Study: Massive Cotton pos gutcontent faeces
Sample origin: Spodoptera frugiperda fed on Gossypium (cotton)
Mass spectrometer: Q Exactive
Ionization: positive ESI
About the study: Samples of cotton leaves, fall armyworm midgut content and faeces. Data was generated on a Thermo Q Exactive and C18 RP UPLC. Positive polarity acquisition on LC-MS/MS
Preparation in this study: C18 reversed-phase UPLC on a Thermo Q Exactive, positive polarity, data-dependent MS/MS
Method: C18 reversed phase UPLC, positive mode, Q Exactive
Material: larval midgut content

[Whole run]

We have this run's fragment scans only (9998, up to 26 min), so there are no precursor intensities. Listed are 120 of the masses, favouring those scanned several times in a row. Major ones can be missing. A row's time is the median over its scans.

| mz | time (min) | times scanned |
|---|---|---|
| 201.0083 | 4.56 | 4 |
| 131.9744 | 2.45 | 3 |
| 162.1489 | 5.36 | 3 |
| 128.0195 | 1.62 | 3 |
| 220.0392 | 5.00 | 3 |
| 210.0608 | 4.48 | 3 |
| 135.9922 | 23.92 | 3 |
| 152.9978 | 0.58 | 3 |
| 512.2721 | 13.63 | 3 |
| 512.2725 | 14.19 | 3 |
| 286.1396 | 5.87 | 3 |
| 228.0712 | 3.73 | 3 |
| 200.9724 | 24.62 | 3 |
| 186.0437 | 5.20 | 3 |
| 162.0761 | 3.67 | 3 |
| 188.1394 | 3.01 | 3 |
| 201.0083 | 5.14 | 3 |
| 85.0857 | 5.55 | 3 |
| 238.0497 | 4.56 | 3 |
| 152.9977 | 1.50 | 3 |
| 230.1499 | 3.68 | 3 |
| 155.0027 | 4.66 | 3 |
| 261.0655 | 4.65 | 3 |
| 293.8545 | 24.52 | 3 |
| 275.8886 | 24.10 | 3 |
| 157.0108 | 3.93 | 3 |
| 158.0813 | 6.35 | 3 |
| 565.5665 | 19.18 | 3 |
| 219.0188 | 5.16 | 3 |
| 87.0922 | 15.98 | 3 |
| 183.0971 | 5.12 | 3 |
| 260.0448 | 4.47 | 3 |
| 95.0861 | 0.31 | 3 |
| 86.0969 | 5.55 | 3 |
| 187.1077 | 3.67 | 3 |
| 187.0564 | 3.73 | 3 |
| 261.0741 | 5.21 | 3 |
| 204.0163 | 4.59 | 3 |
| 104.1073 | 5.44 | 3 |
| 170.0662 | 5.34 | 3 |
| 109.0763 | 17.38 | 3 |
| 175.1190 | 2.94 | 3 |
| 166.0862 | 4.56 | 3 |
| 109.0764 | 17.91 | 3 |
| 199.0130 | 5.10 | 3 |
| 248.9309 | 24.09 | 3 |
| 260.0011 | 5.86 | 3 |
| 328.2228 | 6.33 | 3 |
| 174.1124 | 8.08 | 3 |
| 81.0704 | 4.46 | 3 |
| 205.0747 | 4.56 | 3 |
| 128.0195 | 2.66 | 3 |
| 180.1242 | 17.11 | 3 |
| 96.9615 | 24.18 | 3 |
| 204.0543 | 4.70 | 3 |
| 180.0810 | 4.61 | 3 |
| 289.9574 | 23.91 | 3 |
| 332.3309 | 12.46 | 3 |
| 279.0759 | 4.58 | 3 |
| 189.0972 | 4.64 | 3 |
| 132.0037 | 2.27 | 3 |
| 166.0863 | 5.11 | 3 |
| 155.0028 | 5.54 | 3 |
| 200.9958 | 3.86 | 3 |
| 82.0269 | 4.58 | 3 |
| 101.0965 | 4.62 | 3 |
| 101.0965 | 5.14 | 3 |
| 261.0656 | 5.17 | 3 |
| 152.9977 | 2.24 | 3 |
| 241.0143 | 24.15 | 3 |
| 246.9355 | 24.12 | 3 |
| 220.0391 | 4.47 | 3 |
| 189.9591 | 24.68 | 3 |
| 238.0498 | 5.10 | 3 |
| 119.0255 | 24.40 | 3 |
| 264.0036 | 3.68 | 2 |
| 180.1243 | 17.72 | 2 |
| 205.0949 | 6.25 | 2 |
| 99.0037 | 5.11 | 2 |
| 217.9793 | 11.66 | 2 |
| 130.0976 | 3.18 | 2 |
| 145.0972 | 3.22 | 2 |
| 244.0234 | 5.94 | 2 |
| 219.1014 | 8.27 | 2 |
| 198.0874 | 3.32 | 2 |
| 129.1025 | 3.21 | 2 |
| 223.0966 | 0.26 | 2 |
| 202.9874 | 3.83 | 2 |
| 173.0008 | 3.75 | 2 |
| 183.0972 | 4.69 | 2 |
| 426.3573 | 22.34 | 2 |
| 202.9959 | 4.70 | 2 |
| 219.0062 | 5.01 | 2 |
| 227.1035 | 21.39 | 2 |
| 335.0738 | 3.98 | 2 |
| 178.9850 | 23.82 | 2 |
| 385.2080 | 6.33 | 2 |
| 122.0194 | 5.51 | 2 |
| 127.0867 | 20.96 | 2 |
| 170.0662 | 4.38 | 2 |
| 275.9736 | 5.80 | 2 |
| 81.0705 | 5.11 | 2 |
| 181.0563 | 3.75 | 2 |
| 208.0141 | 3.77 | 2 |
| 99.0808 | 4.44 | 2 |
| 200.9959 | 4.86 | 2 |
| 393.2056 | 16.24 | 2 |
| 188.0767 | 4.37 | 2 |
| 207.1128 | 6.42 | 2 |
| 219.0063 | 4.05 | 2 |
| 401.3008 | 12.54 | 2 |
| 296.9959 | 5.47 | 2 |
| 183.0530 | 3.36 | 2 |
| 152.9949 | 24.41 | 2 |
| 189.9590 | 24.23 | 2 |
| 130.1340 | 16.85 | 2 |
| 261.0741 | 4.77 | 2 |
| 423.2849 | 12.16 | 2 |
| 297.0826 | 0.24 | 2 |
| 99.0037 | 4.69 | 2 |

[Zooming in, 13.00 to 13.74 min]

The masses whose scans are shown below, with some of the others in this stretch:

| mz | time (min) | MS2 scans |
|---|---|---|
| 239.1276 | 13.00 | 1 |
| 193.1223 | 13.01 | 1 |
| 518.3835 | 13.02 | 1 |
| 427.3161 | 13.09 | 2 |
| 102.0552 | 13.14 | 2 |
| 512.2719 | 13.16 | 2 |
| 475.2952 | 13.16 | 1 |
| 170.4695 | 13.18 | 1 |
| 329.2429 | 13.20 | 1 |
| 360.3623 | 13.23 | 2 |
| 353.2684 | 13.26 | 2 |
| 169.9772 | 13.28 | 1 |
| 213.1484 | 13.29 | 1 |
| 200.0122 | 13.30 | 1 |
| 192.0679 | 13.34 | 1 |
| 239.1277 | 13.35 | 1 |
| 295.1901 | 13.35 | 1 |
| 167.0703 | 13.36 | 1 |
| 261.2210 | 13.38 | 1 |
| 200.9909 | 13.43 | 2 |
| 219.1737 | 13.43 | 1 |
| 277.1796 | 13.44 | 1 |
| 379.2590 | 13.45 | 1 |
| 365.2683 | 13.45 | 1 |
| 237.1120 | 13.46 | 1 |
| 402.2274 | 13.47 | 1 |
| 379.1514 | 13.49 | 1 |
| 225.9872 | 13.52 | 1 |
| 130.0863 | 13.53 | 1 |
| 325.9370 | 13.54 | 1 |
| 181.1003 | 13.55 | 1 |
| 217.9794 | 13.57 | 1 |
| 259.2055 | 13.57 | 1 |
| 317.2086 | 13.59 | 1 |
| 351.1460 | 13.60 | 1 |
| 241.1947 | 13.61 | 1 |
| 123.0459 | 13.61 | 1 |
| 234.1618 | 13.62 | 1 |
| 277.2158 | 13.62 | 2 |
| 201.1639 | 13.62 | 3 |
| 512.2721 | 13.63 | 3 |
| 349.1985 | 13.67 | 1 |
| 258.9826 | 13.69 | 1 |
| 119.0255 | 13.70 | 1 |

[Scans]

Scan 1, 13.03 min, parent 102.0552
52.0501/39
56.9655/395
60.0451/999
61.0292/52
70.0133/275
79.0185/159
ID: Ion formula C4H8NO2+; adduct and structure open.
Fragment ions:
  61.0292 C2H5O2+ (loss of C2H3N)
  60.0451 C2H6NO+ (loss of C2H2O)

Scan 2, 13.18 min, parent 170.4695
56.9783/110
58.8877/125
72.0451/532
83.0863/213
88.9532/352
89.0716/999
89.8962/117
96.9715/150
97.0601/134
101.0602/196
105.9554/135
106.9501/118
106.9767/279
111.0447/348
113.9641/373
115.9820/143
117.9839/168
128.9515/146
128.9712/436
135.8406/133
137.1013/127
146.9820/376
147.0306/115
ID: Formula: undetermined. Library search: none.

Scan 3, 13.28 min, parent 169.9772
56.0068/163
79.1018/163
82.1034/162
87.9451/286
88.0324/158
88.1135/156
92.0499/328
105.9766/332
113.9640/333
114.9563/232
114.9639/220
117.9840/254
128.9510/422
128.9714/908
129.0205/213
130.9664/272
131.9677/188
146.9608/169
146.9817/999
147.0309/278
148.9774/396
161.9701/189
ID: Likely inorganic or metal-containing ion.

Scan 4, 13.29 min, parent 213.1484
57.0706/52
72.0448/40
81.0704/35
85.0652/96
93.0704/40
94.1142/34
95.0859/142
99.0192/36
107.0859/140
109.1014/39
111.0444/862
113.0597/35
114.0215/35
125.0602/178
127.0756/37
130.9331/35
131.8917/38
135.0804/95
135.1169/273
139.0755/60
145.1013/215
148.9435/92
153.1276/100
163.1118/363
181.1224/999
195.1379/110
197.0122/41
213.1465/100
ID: C12H21O3+; most likely C12H20O3 as [M+H]+. No structure assigned.
Candidates for C12H20O3 [M+H]+, with the chance of each:
  6% 3-hexylidene-4-methoxy-5-methyloxolan-2-one, CCCCCC=C1C(=O)OC(C)C1OC
  4% 3-hexan-2-yl-4-(methoxymethyl)-2H-furan-5-one, CCCCC(C)C1=C(COC)C(=O)OC1
  4% 5-methoxy-3,4-dimethyl-5-pentylfuran-2-one, CCCCCC1(OC)OC(=O)C(C)=C1C
  86% something else
Fragment ions:
  195.1379 C12H19O2+ (loss of H2O)
  181.1224 C11H17O2+ (loss of CH4O)
  163.1118 C11H15O+
  153.1276 C10H17O+ (loss of C2H4O2)
  145.1013 C11H13+
  139.0755 C8H11O2+ (loss of C4H10O)
  135.1169 C10H15+ (loss of C2H6O3)
  135.0804 C9H11O+
  125.0602 C7H9O2+ (loss of C5H12O)
  111.0444 C6H7O2+
  107.0859 C8H11+
  95.0859 C7H11+
  85.0652 C5H9O+
  57.0706 C4H9+

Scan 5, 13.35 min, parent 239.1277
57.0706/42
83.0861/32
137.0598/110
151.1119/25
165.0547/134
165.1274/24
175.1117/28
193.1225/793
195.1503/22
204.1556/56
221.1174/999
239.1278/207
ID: Ion formula C13H19O4+; adduct and structure open.
Fragment ions:
  239.1278 precursor
  221.1174 C13H17O3+ (loss of H2O)
  193.1225 C12H17O2+ (loss of CH2O2)
  165.0547 C9H9O3+ (loss of C4H10O)
  137.0598 C8H9O2+
  57.0706 C4H9+

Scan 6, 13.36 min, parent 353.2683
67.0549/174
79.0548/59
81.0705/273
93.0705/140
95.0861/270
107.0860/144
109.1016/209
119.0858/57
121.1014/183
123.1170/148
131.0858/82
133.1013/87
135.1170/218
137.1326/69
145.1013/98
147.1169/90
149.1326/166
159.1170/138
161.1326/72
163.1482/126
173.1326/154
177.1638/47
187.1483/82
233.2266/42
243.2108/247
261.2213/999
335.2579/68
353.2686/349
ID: [M+H]+ of MG 18:3, C21H36O4.
Fragment ions:
  353.2686 precursor
  335.2579 C21H35O3+ (loss of H2O)
  261.2213 C18H29O+ (loss of C3H8O3)
  243.2108 C18H27+
  233.2266 C17H29+
  187.1483 C14H19+
  177.1638 C13H21+
  173.1326 C13H17+
  163.1482 C12H19+
  161.1326 C12H17+
  159.1170 C12H15+
  149.1326 C11H17+
  147.1169 C11H15+
  145.1013 C11H13+
  137.1326 C10H17+
  135.1170 C10H15+
  133.1013 C10H13+
  131.0858 C10H11+
  123.1170 C9H15+
  121.1014 C9H13+
  119.0858 C9H11+
  109.1016 C8H13+
  107.0860 C8H11+
  95.0861 C7H11+
  93.0705 C7H9+
  81.0705 C6H9+
  79.0548 C6H7+
  67.0549 C5H7+

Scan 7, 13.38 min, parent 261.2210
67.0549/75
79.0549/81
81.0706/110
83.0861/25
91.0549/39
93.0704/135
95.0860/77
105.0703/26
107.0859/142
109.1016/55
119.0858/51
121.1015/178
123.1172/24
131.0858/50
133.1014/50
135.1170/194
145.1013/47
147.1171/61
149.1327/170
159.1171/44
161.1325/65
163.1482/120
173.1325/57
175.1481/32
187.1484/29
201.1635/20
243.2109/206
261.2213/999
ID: Ion formula C18H29O+; adduct and structure open. Likely class: Fatty Acyls.
Fragment ions:
  261.2213 precursor
  243.2109 C18H27+ (loss of H2O)
  201.1635 C15H21+ (loss of C3H8O)
  187.1484 C14H19+ (loss of C4H10O)
  175.1481 C13H19+ (loss of C5H10O)
  173.1325 C13H17+ (loss of C5H12O)
  163.1482 C12H19+ (loss of C6H10O)
  161.1325 C12H17+
  159.1171 C12H15+
  149.1327 C11H17+
  147.1171 C11H15+
  145.1013 C11H13+
  135.1170 C10H15+
  133.1014 C10H13+
  131.0858 C10H11+
  123.1172 C9H15+
  121.1015 C9H13+
  119.0858 C9H11+
  109.1016 C8H13+
  107.0859 C8H11+
  105.0703 C8H9+
  95.0860 C7H11+
  93.0704 C7H9+
  91.0549 C7H7+
  83.0861 C6H11+
  81.0706 C6H9+
  79.0549 C6H7+
  67.0549 C5H7+

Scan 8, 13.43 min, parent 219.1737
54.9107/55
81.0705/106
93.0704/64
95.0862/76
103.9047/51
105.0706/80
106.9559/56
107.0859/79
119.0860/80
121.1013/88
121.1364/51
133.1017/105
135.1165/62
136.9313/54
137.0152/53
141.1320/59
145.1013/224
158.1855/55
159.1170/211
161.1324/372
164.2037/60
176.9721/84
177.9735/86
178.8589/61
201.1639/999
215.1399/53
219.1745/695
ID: Ion formula C15H23O+; adduct and structure open. May be an in-source fragment.
Fragment ions:
  219.1745 precursor
  201.1639 C15H21+ (loss of H2O)
  161.1324 C12H17+ (loss of C3H6O)
  159.1170 C12H15+ (loss of C3H8O)
  145.1013 C11H13+ (loss of C4H10O)
  135.1165 C10H15+ (loss of C5H8O)
  133.1017 C10H13+ (loss of C5H10O)
  121.1013 C9H13+ (loss of C6H10O)
  119.0860 C9H11+
  107.0859 C8H11+
  105.0706 C8H9+
  95.0862 C7H11+
  93.0704 C7H9+
  81.0705 C6H9+

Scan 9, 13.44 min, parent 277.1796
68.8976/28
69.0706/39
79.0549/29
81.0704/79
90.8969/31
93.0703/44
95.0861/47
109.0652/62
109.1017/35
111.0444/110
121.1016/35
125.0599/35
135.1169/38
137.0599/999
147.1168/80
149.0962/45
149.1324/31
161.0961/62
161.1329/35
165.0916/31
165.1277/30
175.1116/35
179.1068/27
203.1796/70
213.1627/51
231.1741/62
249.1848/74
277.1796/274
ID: Ion formula C17H25O3+; adduct and structure open.
Fragment ions:
  277.1796 precursor
  249.1848 C16H25O2+ (loss of CO)
  231.1741 C16H23O+ (loss of CH2O2)
  203.1796 C15H23+ (loss of C2H2O3)
  161.0961 C11H13O+
  149.0962 C10H13O+
  147.1168 C11H15+
  137.0599 C8H9O2+
  111.0444 C6H7O2+
  109.0652 C7H9O+
  95.0861 C7H11+
  93.0703 C7H9+
  81.0704 C6H9+

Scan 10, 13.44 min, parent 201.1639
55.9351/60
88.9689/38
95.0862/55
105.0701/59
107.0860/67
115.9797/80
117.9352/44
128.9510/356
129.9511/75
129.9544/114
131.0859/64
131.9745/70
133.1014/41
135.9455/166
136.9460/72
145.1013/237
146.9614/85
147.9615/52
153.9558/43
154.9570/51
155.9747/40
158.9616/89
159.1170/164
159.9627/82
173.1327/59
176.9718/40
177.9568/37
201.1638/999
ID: Likely inorganic or metal-containing ion.

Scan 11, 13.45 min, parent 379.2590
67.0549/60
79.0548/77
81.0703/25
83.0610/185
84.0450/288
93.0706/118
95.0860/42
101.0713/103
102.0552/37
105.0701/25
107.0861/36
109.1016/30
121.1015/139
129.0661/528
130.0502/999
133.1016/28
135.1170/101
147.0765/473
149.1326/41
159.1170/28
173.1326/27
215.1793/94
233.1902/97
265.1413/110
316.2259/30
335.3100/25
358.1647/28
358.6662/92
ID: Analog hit: FA 20:3 amide of glutamine | [M+H]+ | delta -56.0626 | -C4H8. Likely C21H34N2O4, observed as [M+H]+. Reads as C4H8 fewer (shorter chain). The formula is firmer than the structure.
Fragment ions:
  233.1902 C16H25O+
  215.1793 C16H23+
  173.1326 C13H17+
  159.1170 C12H15+
  149.1326 C11H17+
  147.0765 C5H11N2O3+
  135.1170 C10H15+
  133.1016 C10H13+
  130.0502 C5H8NO3+
  129.0661 C5H9N2O2+
  121.1015 C9H13+
  109.1016 C8H13+
  107.0861 C8H11+
  105.0701 C8H9+
  102.0552 C4H8NO2+
  101.0713 C4H9N2O+
  95.0860 C7H11+
  93.0706 C7H9+
  84.0450 C4H6NO+
  83.0610 C4H7N2+
  81.0703 C6H9+
  79.0548 C6H7+
  67.0549 C5H7+

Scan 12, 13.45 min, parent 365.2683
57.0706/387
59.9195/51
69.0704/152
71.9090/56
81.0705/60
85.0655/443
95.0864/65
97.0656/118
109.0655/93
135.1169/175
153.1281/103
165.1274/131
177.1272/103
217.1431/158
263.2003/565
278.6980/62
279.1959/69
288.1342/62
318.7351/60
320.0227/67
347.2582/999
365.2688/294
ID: C22H37O4+; most likely C22H36O4 as [M+H]+. No structure assigned.
Fragment ions:
  365.2688 precursor
  347.2582 C22H35O3+ (loss of H2O)
  279.1959 C17H27O3+ (loss of C5H10O)
  177.1272 C12H17O+
  165.1274 C11H17O+
  153.1281 C10H17O+
  135.1169 C10H15+
  109.0655 C7H9O+
  97.0656 C6H9O+
  95.0864 C7H11+
  85.0655 C5H9O+
  81.0705 C6H9+
  69.0704 C5H9+
  57.0706 C4H9+

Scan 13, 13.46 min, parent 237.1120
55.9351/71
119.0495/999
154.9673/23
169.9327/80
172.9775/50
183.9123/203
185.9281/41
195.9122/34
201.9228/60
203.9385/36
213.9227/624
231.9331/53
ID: C13H17O4+; most likely C13H16O4 as [M+H]+. No structure assigned.
Fragment ions:
  119.0495 C8H7O+

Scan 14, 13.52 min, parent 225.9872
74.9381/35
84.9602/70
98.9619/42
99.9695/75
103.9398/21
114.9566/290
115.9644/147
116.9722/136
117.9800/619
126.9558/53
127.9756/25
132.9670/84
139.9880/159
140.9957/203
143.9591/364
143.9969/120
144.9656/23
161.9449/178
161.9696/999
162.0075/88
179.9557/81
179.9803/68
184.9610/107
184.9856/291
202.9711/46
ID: Likely inorganic or metal-containing ion.

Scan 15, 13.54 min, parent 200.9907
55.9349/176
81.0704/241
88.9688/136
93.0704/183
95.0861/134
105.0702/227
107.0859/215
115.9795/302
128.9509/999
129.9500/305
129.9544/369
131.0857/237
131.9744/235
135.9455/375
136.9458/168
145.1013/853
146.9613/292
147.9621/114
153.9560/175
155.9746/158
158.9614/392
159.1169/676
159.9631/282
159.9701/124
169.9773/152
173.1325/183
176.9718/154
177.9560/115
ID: Likely inorganic or metal-containing ion.

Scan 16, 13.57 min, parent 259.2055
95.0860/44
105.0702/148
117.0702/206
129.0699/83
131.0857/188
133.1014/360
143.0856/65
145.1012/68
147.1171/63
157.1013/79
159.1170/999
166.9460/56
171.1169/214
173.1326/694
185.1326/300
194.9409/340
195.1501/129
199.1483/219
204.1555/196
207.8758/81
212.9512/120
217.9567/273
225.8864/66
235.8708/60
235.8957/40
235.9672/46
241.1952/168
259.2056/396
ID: Ion formula C18H27O+; adduct and structure open.
Candidates for C18H26O [M+H]+, with the chance of each:
  20% CC(C)c1ccc2c(c1)CCC1C(O)CCCC21C
  5% Cc1ccc2c(c1)CCC1C(C)(CO)CCCC21C
  75% something else
Fragment ions:
  259.2056 precursor
  241.1952 C18H25+ (loss of H2O)
  199.1483 C15H19+ (loss of C3H8O)
  185.1326 C14H17+ (loss of C4H10O)
  173.1326 C13H17+ (loss of C5H10O)
  171.1169 C13H15+ (loss of C5H12O)
  159.1170 C12H15+
  157.1013 C12H13+
  147.1171 C11H15+
  145.1012 C11H13+
  143.0856 C11H11+
  133.1014 C10H13+
  131.0857 C10H11+
  129.0699 C10H9+
  117.0702 C9H9+
  105.0702 C8H9+
  95.0860 C7H11+

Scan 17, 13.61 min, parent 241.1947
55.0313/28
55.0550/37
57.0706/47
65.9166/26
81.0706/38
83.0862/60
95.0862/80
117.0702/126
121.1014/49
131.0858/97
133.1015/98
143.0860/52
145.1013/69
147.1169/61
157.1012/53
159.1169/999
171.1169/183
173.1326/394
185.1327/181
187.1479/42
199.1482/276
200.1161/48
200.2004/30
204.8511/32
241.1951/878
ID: Ion formula C18H25+; adduct and structure open.
Candidates, with the chance of each:
  45% CC(C)c1ccc2c(c1)CCC1C(O)CCCC21C as [M+H-H2O]+
  3% CC(C)c1ccc2c(c1)C=CC1CCCCC21C as [M+H]+
  52% something else
Fragment ions:
  241.1951 precursor
  199.1482 C15H19+ (loss of C3H6)
  187.1479 C14H19+ (loss of C4H6)
  185.1327 C14H17+ (loss of C4H8)
  173.1326 C13H17+ (loss of C5H8)
  171.1169 C13H15+ (loss of C5H10)
  159.1169 C12H15+ (loss of C6H10)
  157.1012 C12H13+ (loss of C6H12)
  147.1169 C11H15+ (loss of C7H10)
  145.1013 C11H13+ (loss of C7H12)
  143.0860 C11H11+ (loss of C7H14)
  133.1015 C10H13+
  131.0858 C10H11+
  121.1014 C9H13+
  117.0702 C9H9+
  95.0862 C7H11+
  83.0862 C6H11+
  57.0706 C4H9+

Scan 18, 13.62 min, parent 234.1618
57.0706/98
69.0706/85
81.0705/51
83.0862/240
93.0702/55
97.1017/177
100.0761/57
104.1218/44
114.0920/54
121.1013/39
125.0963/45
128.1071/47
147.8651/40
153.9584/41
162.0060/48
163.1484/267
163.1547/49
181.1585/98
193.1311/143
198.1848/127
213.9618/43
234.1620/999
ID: Mass differences fit HCl to 198.1848. Low-mass fragments fit 163.1484 C12H19+, 128.1071 C7H14NO+, 125.0963 C8H13O+, 121.1013 C9H13+, 114.0920 C6H12NO+, 100.0761 C5H10NO+, 97.1017 C7H13+, 93.0702 C7H9+, 83.0862 C6H11+, 81.0705 C6H9+, 69.0706 C5H9+, 57.0706 C4H9+. Formula: undetermined. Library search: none.

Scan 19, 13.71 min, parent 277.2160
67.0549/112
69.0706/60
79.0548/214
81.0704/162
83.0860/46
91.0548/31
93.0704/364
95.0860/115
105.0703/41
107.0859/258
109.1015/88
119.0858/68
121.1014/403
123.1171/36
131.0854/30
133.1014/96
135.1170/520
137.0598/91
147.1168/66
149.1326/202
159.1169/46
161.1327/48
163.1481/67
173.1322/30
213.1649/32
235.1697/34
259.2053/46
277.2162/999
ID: Ion formula C18H29O2+; adduct and structure open.
Fragment ions:
  277.2162 precursor
  235.1697 C15H23O2+ (loss of C3H6)
  213.1649 C16H21+
  173.1322 C13H17+
  163.1481 C12H19+
  161.1327 C12H17+
  159.1169 C12H15+
  149.1326 C11H17+
  147.1168 C11H15+
  137.0598 C8H9O2+
  135.1170 C10H15+
  133.1014 C10H13+
  131.0854 C10H11+
  123.1171 C9H15+
  121.1014 C9H13+
  119.0858 C9H11+
  109.1015 C8H13+
  107.0859 C8H11+
  105.0703 C8H9+
  95.0860 C7H11+
  93.0704 C7H9+
  91.0548 C7H7+
  83.0860 C6H11+
  81.0704 C6H9+
  79.0548 C6H7+
  69.0706 C5H9+
  67.0549 C5H7+

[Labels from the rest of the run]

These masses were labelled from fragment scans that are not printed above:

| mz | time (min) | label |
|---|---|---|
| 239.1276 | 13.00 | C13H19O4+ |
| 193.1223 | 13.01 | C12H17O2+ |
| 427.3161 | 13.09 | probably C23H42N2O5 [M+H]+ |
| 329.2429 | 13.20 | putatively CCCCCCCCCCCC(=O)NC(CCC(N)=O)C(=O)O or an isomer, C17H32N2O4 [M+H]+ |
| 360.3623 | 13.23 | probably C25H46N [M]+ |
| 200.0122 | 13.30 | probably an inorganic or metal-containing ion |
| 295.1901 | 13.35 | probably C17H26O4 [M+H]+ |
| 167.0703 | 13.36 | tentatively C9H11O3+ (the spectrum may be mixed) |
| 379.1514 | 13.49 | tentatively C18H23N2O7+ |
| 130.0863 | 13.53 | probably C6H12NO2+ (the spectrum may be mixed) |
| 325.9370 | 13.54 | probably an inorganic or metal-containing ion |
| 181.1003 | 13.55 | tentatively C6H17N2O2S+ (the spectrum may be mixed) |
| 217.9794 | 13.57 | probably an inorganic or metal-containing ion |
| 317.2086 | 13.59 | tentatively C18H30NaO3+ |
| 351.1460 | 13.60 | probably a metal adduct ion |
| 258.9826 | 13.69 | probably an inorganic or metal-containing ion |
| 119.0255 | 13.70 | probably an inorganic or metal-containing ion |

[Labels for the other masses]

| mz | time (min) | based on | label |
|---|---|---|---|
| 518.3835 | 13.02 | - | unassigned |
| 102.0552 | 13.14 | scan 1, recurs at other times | C4H8NO2+ (perhaps background, or a peak's tail) |
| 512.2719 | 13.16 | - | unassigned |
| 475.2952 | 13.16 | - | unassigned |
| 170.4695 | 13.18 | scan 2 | unassigned |
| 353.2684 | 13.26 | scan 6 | MG 18:3, C21H36O4 [M+H]+ |
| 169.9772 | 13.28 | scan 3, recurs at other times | probably an inorganic or metal-containing ion (perhaps background, or a peak's tail) |
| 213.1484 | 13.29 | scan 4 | probably C12H20O3 [M+H]+ |
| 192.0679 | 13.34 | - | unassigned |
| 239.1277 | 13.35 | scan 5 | C13H19O4+ |
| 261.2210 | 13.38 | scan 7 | C18H29O+ |
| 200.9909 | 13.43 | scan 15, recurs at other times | probably an inorganic or metal-containing ion (perhaps background, or a peak's tail) |
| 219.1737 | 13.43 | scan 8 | C15H23O+ |
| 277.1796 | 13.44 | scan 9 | C17H25O3+ |
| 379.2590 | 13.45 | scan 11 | probably C21H34N2O4 [M+H]+ |
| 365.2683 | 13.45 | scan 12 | probably C22H36O4 [M+H]+ |
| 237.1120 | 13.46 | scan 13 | probably C13H16O4 [M+H]+ |
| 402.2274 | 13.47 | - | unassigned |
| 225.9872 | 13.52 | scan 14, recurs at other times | probably an inorganic or metal-containing ion (perhaps background, or a peak's tail) |
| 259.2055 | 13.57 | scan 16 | C18H27O+ |
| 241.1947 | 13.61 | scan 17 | C18H25+ |
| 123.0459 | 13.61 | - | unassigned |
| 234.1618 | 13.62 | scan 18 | unassigned |
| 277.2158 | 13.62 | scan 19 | C18H29O2+ |
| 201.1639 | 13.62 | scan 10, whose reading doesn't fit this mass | unassigned |
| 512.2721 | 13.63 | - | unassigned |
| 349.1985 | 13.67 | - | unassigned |